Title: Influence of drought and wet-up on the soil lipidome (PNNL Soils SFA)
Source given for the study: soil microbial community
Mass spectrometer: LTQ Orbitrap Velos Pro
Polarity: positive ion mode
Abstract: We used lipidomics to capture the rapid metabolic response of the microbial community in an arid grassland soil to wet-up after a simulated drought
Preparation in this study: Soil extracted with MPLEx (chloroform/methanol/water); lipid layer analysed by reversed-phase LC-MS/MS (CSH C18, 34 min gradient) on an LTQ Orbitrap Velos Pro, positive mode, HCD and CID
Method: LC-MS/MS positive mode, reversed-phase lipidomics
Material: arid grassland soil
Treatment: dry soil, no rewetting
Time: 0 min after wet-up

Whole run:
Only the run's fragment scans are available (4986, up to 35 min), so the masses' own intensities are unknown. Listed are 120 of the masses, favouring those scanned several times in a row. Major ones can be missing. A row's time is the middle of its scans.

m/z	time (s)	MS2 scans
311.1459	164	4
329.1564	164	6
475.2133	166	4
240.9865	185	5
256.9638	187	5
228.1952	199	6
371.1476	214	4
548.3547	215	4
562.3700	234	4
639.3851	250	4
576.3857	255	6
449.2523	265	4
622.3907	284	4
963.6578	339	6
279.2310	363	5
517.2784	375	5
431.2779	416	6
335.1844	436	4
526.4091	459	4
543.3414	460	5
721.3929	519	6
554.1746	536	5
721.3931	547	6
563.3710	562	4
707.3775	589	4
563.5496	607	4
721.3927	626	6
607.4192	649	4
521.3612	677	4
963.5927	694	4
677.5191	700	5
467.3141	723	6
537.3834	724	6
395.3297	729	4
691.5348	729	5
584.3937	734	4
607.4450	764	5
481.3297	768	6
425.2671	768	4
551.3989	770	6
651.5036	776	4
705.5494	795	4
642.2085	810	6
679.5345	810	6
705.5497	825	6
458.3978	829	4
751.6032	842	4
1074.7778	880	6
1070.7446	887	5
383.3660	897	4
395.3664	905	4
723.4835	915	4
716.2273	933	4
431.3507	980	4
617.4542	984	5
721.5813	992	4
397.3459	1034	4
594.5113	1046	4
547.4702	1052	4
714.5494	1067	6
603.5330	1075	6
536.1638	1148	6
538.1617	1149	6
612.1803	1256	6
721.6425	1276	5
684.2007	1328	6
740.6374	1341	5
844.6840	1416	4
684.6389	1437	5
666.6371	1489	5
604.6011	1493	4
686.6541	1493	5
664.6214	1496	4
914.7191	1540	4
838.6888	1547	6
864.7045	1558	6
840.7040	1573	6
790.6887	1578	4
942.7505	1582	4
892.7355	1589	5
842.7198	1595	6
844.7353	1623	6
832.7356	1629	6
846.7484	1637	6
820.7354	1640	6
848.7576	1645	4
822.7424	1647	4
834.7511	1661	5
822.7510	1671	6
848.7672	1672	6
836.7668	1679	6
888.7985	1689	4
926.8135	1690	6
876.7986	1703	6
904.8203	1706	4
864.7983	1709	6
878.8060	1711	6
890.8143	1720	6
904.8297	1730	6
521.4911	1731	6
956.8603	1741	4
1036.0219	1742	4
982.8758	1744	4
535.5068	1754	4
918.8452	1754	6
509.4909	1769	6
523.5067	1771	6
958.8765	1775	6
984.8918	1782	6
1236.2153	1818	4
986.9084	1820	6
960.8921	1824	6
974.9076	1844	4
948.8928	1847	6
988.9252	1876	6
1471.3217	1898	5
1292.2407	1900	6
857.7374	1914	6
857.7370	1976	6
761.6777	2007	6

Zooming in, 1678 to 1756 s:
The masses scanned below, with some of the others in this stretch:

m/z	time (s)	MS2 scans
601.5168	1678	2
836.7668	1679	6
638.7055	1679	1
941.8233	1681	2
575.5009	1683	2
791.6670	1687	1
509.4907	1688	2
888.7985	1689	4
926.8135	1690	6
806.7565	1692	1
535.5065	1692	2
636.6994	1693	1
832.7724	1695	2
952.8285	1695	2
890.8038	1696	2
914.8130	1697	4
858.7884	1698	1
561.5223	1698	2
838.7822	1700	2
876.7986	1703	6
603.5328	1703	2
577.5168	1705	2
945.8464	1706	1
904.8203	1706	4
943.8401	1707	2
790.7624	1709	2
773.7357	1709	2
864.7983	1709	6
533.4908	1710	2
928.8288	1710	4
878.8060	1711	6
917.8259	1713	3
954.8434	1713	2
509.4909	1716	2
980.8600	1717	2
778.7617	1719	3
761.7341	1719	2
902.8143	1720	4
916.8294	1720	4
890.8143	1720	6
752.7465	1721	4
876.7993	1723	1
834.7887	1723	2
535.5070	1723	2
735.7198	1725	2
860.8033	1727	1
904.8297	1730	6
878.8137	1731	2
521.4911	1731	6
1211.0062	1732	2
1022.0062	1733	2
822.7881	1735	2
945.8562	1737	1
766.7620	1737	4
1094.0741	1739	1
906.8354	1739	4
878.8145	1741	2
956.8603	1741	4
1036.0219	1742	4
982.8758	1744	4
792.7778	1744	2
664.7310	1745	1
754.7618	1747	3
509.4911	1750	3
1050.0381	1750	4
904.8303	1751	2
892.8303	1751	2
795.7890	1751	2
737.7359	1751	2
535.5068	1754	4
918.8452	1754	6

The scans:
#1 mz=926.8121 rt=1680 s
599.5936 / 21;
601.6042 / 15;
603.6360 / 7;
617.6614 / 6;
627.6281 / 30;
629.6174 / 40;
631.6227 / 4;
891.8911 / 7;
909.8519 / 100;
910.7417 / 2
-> Ion formula probably C59H108NO6+.

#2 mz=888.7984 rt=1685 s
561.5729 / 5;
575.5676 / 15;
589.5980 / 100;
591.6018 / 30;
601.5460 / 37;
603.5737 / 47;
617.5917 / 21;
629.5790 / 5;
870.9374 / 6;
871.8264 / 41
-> Ion formula probably C56H106NO6+.

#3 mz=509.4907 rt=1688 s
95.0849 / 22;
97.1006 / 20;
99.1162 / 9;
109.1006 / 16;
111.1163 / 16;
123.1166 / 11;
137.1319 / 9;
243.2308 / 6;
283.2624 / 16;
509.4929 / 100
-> Ion formula probably C33H65O3+.
Peak assignments: 95.0849: C7H11+; 97.1006: C7H13+; 99.1162: C7H15+; 109.1006: C8H13+; 111.1163: C8H15+; 123.1166: C9H15+; 137.1319: C10H17+; 243.2308: C15H31O2+; 283.2624: C18H35O2+; 509.4929: precursor

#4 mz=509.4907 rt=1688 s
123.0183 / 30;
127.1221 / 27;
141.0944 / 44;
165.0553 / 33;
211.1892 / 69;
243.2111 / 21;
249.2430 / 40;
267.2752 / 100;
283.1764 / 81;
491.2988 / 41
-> By mass alone: 127.1221 C7H15N2+, 123.0183 C5H3N2O2+.

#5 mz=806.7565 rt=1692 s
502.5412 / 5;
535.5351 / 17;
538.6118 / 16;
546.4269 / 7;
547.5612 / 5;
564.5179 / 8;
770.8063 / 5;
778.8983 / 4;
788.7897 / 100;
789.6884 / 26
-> Ion formula probably C51H100NO5+.

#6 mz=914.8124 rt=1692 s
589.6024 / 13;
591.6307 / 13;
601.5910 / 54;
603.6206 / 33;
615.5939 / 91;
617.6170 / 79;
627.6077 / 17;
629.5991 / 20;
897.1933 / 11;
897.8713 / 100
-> Ion formula probably C58H108NO6+.

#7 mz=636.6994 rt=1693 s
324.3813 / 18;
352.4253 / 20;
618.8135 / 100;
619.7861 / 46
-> Reads as inorganic or metal-containing ion.

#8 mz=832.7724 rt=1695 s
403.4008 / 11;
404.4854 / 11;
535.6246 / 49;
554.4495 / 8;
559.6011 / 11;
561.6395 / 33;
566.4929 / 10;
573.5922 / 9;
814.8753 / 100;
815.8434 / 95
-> Ion formula probably C53H102NO5+. A better scan would help confirm this.

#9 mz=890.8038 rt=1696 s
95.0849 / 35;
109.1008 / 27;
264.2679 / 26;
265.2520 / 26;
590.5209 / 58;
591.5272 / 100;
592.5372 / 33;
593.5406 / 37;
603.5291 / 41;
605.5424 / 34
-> Composition C56H106NO6+; not identified further. The selected precursor is its M+2 isotope peak.

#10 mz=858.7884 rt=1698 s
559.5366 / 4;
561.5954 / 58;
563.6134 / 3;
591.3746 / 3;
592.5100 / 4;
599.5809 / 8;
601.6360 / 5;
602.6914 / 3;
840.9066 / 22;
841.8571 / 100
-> Ion formula probably C55H104NO5+. A better scan would help confirm this.

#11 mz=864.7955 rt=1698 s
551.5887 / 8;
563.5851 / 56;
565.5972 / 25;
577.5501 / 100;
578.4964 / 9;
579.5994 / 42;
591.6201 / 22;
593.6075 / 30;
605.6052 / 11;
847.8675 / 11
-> Composition C54H106NO6+; not identified further. A better scan would help confirm this.

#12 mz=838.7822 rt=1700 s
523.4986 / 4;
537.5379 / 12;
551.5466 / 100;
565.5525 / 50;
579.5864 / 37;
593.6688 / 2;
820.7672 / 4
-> Ion formula probably C52H104NO6+.

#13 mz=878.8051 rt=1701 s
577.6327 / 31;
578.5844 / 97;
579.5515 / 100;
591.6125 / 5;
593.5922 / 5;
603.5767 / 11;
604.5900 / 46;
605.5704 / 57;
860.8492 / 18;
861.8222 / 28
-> Ion formula probably C55H106NO6+. The selected precursor is its M+2 isotope peak.

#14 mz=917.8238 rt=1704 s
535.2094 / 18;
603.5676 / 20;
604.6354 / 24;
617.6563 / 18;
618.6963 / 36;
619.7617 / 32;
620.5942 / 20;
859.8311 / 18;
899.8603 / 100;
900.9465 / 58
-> Composition C57H109N2O6+; not identified further. Another ion of the same compound would help confirm this.

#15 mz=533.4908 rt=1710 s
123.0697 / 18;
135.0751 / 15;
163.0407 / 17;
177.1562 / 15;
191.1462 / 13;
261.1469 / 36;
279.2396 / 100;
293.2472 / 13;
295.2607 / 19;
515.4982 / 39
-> Ion formula probably C35H65O3+. A better scan would help confirm this. Some main peaks are unassigned, so the spectrum may be mixed.

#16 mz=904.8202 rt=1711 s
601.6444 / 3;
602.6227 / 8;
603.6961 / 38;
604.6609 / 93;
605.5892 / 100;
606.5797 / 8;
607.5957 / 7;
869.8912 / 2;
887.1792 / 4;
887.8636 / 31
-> Composition C57H108NO6+; not identified further. The selected precursor is its M+2 isotope peak.

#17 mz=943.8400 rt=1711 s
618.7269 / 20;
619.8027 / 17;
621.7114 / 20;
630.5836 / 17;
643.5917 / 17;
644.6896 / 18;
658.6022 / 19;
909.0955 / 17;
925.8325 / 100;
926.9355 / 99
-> Composition C59H111N2O6+; not identified further. Another ion of the same compound would help confirm this.

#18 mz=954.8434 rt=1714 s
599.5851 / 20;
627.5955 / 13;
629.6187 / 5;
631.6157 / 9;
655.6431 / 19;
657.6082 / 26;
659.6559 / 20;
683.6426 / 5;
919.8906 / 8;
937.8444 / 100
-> Ion formula probably C61H112NO6+. Class: Glycerolipids.
Peak assignments: 627.5955: C42H77NO2+•; 629.6187: C43H81O2+; 631.6157: C46H79+; 937.8444: C61H111NO5+•

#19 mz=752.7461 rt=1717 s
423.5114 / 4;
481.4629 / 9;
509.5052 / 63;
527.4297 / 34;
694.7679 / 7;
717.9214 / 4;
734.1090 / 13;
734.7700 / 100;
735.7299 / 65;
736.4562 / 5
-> Ion formula probably C48H98NO4+. A better scan would help confirm this.

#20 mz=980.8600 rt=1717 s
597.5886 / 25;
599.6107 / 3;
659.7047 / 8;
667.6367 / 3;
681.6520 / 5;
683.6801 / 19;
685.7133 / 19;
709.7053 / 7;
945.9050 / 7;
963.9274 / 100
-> Composition C63H114NO6+; not identified further. A better scan would help confirm this. Some main peaks are unassigned, so the spectrum may be mixed.

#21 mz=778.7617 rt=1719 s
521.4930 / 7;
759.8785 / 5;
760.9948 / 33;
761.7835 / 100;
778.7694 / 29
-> Ion formula probably C50H100NO4+. A better scan would help confirm this. Some main peaks are unassigned, so the spectrum may be mixed.

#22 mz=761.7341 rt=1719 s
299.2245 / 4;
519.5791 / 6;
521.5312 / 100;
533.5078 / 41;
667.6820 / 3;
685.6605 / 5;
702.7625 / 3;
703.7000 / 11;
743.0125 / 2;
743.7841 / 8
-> Ion formula probably C50H97O4+. Another ion of the same compound would help confirm this.

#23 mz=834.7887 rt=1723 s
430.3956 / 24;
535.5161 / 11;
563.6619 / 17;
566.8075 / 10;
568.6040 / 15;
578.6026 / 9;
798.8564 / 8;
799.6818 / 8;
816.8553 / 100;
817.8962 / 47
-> Ion formula probably C53H104NO5+.

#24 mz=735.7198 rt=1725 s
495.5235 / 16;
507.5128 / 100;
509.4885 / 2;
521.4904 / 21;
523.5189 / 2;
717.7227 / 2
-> Ion formula probably C48H95O4+.
Peak assignments: 507.5128: C34H67O2+; 521.4904: C34H65O3+

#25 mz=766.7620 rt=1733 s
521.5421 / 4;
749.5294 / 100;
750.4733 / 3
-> Ion formula probably C49H100NO4+. Some main peaks are unassigned, so the spectrum may be mixed.

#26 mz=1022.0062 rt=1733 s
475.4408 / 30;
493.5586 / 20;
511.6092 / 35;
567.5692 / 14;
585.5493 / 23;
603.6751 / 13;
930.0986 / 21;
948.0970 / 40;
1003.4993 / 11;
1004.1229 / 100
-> Ion formula probably C66H133O6+. A better scan would help confirm this. Some main peaks are unassigned, so the spectrum may be mixed.

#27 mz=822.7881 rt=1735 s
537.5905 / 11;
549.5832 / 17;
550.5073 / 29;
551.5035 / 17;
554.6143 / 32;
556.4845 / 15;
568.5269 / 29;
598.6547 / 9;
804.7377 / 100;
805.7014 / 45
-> Ion formula probably C52H104NO5+.

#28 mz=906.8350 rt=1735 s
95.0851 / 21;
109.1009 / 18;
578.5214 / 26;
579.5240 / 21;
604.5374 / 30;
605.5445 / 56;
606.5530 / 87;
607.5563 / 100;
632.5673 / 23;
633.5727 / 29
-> Ion formula probably C57H110NO6+. The selected precursor is its M+2 isotope peak.

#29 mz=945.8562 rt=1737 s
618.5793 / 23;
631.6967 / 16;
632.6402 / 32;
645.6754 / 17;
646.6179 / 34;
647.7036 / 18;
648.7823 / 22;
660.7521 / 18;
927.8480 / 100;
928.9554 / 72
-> Composition C59H113N2O6+; not identified further. Another ion of the same compound would help confirm this.

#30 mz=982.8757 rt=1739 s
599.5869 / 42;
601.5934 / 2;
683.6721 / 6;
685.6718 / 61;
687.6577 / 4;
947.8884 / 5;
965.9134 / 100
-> Ion formula probably C63H116NO6+.

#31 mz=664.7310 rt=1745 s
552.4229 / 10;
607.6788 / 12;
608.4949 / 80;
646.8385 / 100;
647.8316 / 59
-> Reads as inorganic or metal-containing ion.

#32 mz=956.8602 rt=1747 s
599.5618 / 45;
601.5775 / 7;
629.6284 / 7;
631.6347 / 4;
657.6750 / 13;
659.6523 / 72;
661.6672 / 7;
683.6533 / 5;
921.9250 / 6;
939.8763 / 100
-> Ion formula probably C61H114NO6+.
Peak assignments: 631.6347: C43H83O2+; 683.6533: C43H87O5+

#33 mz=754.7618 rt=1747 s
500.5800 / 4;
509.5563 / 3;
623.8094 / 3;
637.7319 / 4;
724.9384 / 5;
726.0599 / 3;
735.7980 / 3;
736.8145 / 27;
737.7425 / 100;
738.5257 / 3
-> Ion formula probably C48H100NO4+. A better scan would help confirm this.

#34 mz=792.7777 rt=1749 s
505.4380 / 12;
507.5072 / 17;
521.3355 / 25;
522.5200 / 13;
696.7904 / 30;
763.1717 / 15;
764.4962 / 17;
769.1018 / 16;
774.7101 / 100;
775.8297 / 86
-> Ion formula probably C51H102NO4+. A better scan would help confirm this.

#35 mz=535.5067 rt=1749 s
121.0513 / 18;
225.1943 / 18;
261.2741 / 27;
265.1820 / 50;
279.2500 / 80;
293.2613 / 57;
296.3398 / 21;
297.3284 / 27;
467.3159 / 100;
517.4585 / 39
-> Unknown.

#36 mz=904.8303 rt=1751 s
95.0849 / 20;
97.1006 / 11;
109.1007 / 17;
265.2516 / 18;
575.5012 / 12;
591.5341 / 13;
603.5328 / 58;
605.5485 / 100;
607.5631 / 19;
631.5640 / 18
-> [M+NH4]+ of TG 54:2, C57H106O6 (rule-based lipid annotation).
Peak assignments: 95.0849: C7H11+; 97.1006: C7H13+; 109.1007: C8H13+; 265.2516: C18H33O+; 575.5012: C37H67O4+; 591.5341: C38H71O4+; 603.5328: C39H71O4+; 605.5485: C39H73O4+; 607.5631: C39H75O4+; 631.5640: C41H75O4+

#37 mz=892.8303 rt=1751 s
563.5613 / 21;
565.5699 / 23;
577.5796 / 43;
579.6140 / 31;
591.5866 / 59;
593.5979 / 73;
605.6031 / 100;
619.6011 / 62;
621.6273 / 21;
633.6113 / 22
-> Ion formula probably C56H110NO6+.

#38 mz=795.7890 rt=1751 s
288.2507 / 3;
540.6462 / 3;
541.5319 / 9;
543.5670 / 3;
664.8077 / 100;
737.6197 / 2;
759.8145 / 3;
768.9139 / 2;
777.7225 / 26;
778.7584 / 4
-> Ion formula probably C50H103N2O4+. Another ion of the same compound would help confirm this.

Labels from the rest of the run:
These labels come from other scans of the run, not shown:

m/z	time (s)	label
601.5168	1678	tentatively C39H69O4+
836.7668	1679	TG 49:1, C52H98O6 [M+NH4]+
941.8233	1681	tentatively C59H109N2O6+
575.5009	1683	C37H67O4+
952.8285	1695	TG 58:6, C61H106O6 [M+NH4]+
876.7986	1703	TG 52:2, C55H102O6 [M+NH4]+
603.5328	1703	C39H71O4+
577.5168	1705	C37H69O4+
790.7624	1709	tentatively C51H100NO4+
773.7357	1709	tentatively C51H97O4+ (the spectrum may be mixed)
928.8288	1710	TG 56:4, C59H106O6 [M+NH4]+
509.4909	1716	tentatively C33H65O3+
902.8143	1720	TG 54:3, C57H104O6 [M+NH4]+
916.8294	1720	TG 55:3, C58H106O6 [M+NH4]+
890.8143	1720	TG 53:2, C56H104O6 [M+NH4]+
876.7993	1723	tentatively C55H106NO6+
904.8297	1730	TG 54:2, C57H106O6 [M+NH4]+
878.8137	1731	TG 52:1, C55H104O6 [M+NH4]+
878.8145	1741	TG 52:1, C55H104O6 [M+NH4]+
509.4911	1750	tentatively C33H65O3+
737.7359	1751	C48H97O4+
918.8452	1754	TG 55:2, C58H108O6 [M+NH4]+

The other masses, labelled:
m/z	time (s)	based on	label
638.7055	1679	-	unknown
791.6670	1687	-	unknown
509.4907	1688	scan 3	tentatively C33H65O3+
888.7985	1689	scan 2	tentatively C56H106NO6+
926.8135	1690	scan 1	tentatively C59H108NO6+
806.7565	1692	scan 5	tentatively C51H100NO5+
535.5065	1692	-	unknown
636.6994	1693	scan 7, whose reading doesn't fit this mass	unknown
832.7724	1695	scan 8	tentatively C53H102NO5+
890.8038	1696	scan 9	perhaps an isotope peak of C56H106NO6+
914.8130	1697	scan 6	tentatively C58H108NO6+
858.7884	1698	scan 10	tentatively C55H104NO5+
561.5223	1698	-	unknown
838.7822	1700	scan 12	tentatively C52H104NO6+
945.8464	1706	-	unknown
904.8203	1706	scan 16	perhaps an isotope peak of C57H108NO6+
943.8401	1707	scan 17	probably C59H111N2O6+
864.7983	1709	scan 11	probably C54H106NO6+
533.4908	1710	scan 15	tentatively C35H65O3+ (the spectrum may be mixed)
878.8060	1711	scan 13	perhaps an isotope peak of C55H106NO6+
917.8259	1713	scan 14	probably C57H109N2O6+
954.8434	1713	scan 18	tentatively C61H112NO6+
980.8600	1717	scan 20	probably C63H114NO6+ (the spectrum may be mixed)
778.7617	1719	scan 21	tentatively C50H100NO4+ (the spectrum may be mixed)
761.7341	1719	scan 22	tentatively C50H97O4+
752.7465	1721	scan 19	tentatively C48H98NO4+
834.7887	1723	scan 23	tentatively C53H104NO5+
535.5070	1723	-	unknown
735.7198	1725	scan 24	tentatively C48H95O4+
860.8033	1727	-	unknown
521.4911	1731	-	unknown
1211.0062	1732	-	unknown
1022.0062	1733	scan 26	tentatively C66H133O6+ (the spectrum may be mixed)
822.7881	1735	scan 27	tentatively C52H104NO5+
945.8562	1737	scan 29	probably C59H113N2O6+
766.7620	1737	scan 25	tentatively C49H100NO4+ (the spectrum may be mixed)
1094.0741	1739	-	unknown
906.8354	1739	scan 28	perhaps an isotope peak of C57H110NO6+
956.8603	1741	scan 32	tentatively C61H114NO6+
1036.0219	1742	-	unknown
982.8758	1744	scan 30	tentatively C63H116NO6+
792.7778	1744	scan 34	tentatively C51H102NO4+
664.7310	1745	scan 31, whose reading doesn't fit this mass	unknown
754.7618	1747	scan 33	tentatively C48H100NO4+
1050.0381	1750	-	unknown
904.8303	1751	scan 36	TG 54:2, C57H106O6 [M+NH4]+
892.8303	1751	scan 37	tentatively C56H110NO6+
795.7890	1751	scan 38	tentatively C50H103N2O4+
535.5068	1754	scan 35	unknown